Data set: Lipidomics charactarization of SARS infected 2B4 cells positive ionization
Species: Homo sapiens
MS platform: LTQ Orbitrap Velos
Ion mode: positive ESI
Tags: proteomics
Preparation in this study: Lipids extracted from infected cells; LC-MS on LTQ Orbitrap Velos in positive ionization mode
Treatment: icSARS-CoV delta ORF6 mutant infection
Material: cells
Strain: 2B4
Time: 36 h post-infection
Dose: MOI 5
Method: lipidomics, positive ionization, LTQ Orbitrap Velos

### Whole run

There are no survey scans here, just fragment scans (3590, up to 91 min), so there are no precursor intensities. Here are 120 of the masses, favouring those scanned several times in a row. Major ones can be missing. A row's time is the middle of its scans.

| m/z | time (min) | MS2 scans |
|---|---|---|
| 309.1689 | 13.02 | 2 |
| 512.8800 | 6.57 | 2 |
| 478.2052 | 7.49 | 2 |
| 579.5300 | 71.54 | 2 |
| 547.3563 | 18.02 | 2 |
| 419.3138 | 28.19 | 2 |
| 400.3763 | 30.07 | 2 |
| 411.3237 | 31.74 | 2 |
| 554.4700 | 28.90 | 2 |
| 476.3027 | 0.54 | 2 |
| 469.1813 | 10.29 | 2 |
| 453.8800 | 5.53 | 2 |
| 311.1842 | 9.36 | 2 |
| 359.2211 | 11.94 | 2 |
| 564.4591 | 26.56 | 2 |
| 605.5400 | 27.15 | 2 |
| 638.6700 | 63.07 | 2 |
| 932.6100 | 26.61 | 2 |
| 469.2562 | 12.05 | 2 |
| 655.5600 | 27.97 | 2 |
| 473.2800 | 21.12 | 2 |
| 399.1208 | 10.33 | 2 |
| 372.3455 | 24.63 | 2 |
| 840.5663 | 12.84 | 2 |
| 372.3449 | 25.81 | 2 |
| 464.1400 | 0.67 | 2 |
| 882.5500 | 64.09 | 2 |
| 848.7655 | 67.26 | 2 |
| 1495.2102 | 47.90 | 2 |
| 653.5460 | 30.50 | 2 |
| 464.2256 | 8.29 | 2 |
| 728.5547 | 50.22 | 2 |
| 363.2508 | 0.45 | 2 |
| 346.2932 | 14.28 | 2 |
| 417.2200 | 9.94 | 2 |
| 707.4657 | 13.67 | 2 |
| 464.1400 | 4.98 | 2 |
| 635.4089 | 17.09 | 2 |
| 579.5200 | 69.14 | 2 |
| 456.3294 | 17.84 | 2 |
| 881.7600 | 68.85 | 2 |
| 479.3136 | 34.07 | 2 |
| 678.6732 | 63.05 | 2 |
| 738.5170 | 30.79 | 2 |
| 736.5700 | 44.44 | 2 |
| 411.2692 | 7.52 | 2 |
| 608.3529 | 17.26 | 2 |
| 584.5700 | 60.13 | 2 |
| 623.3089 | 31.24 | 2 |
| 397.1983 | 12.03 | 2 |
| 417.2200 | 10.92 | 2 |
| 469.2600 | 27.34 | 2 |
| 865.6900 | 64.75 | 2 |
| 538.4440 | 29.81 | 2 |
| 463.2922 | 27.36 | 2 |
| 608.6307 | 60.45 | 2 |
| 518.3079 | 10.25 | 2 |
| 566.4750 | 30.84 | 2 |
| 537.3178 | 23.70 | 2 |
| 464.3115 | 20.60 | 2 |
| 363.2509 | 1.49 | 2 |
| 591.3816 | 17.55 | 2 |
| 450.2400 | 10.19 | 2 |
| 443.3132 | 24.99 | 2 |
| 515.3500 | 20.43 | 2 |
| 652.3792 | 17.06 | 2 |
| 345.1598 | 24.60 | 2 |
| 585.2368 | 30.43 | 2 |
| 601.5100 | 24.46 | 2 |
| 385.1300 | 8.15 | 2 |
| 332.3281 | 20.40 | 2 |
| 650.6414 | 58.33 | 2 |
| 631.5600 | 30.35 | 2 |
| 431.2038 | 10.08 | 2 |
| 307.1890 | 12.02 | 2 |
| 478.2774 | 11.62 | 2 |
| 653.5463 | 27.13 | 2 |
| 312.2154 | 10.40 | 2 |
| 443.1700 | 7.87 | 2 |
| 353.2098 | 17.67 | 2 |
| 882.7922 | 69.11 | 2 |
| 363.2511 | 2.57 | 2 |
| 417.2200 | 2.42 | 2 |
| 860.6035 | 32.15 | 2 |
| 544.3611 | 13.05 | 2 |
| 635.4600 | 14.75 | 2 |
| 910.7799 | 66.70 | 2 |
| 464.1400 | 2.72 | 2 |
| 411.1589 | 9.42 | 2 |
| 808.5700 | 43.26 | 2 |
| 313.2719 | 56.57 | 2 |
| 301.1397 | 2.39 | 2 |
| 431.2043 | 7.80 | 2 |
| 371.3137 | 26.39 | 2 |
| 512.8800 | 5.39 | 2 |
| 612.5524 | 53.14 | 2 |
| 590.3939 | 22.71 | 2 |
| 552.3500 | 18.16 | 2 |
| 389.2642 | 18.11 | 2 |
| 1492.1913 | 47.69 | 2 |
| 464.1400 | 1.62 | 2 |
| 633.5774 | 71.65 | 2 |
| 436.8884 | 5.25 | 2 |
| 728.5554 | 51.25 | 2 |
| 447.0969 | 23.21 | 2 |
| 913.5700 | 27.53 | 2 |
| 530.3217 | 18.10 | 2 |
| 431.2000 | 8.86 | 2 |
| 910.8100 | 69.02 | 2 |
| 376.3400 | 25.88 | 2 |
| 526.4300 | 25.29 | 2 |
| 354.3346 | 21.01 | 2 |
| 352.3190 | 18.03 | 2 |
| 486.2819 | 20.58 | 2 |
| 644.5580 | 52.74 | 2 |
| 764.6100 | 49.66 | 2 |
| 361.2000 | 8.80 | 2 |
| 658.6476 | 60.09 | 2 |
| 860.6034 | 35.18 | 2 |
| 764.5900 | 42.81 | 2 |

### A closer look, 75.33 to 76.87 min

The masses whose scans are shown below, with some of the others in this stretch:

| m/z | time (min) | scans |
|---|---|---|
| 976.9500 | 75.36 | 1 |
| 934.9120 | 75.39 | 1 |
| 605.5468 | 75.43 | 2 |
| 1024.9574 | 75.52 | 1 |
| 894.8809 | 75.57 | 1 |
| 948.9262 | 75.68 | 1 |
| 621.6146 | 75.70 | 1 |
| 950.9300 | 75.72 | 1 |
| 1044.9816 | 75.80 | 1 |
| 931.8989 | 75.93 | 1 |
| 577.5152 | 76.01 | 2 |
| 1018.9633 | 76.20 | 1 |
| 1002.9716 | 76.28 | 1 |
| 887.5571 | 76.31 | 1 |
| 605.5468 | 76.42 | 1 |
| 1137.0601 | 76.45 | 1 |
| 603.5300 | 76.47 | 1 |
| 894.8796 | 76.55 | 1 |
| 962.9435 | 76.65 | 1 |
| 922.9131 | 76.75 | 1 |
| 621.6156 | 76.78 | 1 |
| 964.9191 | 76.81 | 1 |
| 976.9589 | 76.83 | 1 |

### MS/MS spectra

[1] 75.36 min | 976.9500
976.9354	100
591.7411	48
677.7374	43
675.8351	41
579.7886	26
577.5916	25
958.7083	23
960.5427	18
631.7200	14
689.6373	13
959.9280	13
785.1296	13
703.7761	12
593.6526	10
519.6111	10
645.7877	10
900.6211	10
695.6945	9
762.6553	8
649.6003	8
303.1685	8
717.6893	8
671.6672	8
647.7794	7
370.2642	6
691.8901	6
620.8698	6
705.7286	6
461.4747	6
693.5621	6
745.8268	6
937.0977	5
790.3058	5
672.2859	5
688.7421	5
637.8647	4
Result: Best ion formula, uncertain: C63H124NO5+. What was isolated is the M+2 isotope of that ion.

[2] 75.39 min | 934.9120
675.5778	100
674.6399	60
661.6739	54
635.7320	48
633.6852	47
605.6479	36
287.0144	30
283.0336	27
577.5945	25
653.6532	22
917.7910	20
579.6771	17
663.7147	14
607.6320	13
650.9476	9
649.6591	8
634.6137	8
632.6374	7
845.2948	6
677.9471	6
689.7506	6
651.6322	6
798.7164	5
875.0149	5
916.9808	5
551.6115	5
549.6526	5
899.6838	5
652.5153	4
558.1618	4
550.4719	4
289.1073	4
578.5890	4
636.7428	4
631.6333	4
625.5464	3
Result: Best ion formula, uncertain: C60H120NO5+. This scan alone may not settle the call.

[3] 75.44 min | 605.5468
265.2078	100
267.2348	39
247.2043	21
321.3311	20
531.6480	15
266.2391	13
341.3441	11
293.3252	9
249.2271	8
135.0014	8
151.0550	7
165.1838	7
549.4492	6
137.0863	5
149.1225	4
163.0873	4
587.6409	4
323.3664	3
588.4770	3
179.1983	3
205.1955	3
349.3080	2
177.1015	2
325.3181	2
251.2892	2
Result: Best ion formula, uncertain: C39H73O4+. This scan alone may not settle the call.

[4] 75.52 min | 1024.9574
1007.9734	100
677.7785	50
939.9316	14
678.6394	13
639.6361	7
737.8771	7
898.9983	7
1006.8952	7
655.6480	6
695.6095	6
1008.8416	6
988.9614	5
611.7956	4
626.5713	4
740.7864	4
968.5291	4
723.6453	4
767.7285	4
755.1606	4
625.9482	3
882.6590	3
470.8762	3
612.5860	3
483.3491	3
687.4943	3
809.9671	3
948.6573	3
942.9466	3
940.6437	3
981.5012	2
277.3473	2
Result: Best ion formula, uncertain: C67H126NO5+. This scan alone may not settle the call.

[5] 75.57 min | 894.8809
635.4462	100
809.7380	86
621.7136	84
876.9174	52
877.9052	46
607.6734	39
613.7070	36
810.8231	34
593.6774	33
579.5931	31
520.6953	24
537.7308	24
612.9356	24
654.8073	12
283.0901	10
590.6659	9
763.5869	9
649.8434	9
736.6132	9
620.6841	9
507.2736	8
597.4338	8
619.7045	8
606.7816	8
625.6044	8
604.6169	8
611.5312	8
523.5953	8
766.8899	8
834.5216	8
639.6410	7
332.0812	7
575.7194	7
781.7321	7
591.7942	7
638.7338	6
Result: Best ion formula, uncertain: C57H116NO5+. This scan alone may not settle the call.

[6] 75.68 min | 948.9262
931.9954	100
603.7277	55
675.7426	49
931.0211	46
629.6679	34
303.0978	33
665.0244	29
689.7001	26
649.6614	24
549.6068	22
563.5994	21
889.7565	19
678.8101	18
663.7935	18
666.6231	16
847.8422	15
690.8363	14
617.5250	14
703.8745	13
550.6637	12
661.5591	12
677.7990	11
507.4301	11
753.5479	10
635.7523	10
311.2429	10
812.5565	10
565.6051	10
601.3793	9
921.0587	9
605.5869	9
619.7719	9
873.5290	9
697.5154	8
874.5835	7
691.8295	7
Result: Best ion formula, uncertain: C61H122NO5+. This scan alone may not settle the call.

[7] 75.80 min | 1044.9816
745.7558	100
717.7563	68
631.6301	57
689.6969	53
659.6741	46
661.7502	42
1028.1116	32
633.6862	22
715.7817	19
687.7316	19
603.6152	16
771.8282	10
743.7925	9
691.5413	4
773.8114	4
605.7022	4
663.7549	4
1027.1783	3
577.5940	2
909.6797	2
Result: Best ion formula, uncertain: C67H130NO6+. This scan alone may not settle the call.

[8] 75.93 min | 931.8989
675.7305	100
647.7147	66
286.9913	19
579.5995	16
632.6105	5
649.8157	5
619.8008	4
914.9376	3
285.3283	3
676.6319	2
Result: Best ion formula, uncertain: C61H119O5+. This scan alone may not settle the call. Some main peaks are unassigned, so the spectrum may be mixed.

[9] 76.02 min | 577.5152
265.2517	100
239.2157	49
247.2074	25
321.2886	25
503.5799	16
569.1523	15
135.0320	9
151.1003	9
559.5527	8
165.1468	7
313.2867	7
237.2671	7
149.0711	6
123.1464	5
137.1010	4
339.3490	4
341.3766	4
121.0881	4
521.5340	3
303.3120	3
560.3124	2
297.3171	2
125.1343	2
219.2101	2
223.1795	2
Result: Best ion formula, uncertain: C37H69O4+.

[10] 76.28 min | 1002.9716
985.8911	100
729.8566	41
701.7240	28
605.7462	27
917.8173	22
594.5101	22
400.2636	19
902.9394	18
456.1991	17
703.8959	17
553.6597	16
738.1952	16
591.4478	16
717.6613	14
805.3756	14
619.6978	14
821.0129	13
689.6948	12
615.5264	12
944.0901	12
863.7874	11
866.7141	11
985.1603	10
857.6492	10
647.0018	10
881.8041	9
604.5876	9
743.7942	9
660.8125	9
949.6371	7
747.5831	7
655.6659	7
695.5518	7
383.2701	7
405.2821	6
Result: Best ion formula, uncertain: C65H128NO5+. This scan alone may not settle the call.

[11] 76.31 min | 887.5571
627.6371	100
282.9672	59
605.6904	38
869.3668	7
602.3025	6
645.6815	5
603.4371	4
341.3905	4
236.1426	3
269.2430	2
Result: Best ion formula, uncertain: C52H80NaO10+. This scan alone may not settle the call. Some main peaks are unassigned, so the spectrum may be mixed.

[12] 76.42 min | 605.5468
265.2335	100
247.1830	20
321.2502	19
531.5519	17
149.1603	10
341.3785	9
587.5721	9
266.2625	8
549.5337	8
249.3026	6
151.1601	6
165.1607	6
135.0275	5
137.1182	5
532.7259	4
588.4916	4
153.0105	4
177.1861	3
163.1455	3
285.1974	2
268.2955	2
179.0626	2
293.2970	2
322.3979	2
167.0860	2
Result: Best ion formula, uncertain: C39H73O4+. This scan alone may not settle the call.

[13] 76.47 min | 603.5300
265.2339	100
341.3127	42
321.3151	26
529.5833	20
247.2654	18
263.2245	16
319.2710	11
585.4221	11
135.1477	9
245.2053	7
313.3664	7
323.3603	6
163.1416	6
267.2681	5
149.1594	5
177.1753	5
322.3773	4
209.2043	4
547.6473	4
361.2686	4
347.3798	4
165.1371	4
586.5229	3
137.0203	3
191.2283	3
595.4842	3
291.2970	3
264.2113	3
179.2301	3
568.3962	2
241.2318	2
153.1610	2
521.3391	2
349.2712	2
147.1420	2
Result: Best ion formula, uncertain: C39H71O4+. This scan alone may not settle the call. Some main peaks are unassigned, so the spectrum may be mixed.

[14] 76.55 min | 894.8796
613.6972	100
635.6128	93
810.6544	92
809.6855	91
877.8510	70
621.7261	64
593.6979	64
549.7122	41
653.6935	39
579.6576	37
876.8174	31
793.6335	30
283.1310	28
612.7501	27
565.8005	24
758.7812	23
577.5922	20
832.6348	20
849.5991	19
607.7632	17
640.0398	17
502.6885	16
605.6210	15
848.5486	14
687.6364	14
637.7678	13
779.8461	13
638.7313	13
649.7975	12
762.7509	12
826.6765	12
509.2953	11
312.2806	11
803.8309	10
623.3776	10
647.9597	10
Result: Best ion formula, uncertain: C57H116NO5+. This scan alone may not settle the call.

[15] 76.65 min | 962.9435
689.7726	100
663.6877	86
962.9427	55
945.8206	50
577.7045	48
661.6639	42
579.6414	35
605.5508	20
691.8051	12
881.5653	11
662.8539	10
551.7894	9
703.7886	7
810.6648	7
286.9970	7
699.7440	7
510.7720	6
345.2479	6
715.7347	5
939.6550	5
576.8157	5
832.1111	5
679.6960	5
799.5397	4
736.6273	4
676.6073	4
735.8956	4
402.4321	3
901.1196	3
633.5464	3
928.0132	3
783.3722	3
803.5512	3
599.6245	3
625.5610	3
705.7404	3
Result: Best ion formula, uncertain: C62H124NO5+. This scan alone may not settle the call.
Peaks: 579.6414 C40H83O+; 679.6960 C45H91O3+; 962.9427 C62H124NO5+ precursor

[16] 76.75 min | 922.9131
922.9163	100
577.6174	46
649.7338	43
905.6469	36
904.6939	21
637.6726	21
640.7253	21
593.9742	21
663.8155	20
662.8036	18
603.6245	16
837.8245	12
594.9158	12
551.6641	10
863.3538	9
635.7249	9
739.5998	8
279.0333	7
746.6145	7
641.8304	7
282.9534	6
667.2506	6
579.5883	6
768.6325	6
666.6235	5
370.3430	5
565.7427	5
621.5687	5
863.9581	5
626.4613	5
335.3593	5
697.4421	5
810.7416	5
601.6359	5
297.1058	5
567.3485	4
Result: Best ion formula, uncertain: C59H120NO5+. This scan alone may not settle the call.

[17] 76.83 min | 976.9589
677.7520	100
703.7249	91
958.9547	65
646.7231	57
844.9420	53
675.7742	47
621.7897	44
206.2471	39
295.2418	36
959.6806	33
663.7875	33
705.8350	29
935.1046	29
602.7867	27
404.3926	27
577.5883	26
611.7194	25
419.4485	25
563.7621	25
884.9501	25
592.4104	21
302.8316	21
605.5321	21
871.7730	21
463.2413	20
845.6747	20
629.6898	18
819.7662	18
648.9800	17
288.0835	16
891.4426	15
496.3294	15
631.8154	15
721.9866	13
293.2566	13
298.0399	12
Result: Best ion formula, uncertain: C63H126NO5+.

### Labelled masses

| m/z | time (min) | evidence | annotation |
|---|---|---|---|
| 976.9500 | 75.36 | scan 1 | perhaps an isotope peak of C63H124NO5+ |
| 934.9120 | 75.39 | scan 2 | tentatively C60H120NO5+ |
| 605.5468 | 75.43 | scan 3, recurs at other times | tentatively C39H73O4+ (perhaps background, or a peak's tail) |
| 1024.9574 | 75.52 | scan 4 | tentatively C67H126NO5+ |
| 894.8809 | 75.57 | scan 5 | tentatively C57H116NO5+ |
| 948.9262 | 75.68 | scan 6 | tentatively C61H122NO5+ |
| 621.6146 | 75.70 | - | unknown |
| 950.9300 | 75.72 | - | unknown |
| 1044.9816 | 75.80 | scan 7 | tentatively C67H130NO6+ |
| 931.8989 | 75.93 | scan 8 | tentatively C61H119O5+ (the spectrum may be mixed) |
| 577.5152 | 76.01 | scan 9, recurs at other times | tentatively C37H69O4+ (perhaps background, or a peak's tail) |
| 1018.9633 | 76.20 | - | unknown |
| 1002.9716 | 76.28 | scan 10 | tentatively C65H128NO5+ |
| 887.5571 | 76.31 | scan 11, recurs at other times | tentatively C52H80NaO10+ (the spectrum may be mixed) (perhaps background, or a peak's tail) |
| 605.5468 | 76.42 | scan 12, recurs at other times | tentatively C39H73O4+ (perhaps background, or a peak's tail) |
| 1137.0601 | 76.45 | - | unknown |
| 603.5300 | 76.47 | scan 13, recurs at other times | tentatively C39H71O4+ (the spectrum may be mixed) (perhaps background, or a peak's tail) |
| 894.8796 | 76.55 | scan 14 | tentatively C57H116NO5+ |
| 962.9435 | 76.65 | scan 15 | tentatively C62H124NO5+ |
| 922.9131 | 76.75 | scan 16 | tentatively C59H120NO5+ |
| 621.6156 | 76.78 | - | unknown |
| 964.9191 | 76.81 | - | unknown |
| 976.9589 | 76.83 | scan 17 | tentatively C63H126NO5+ |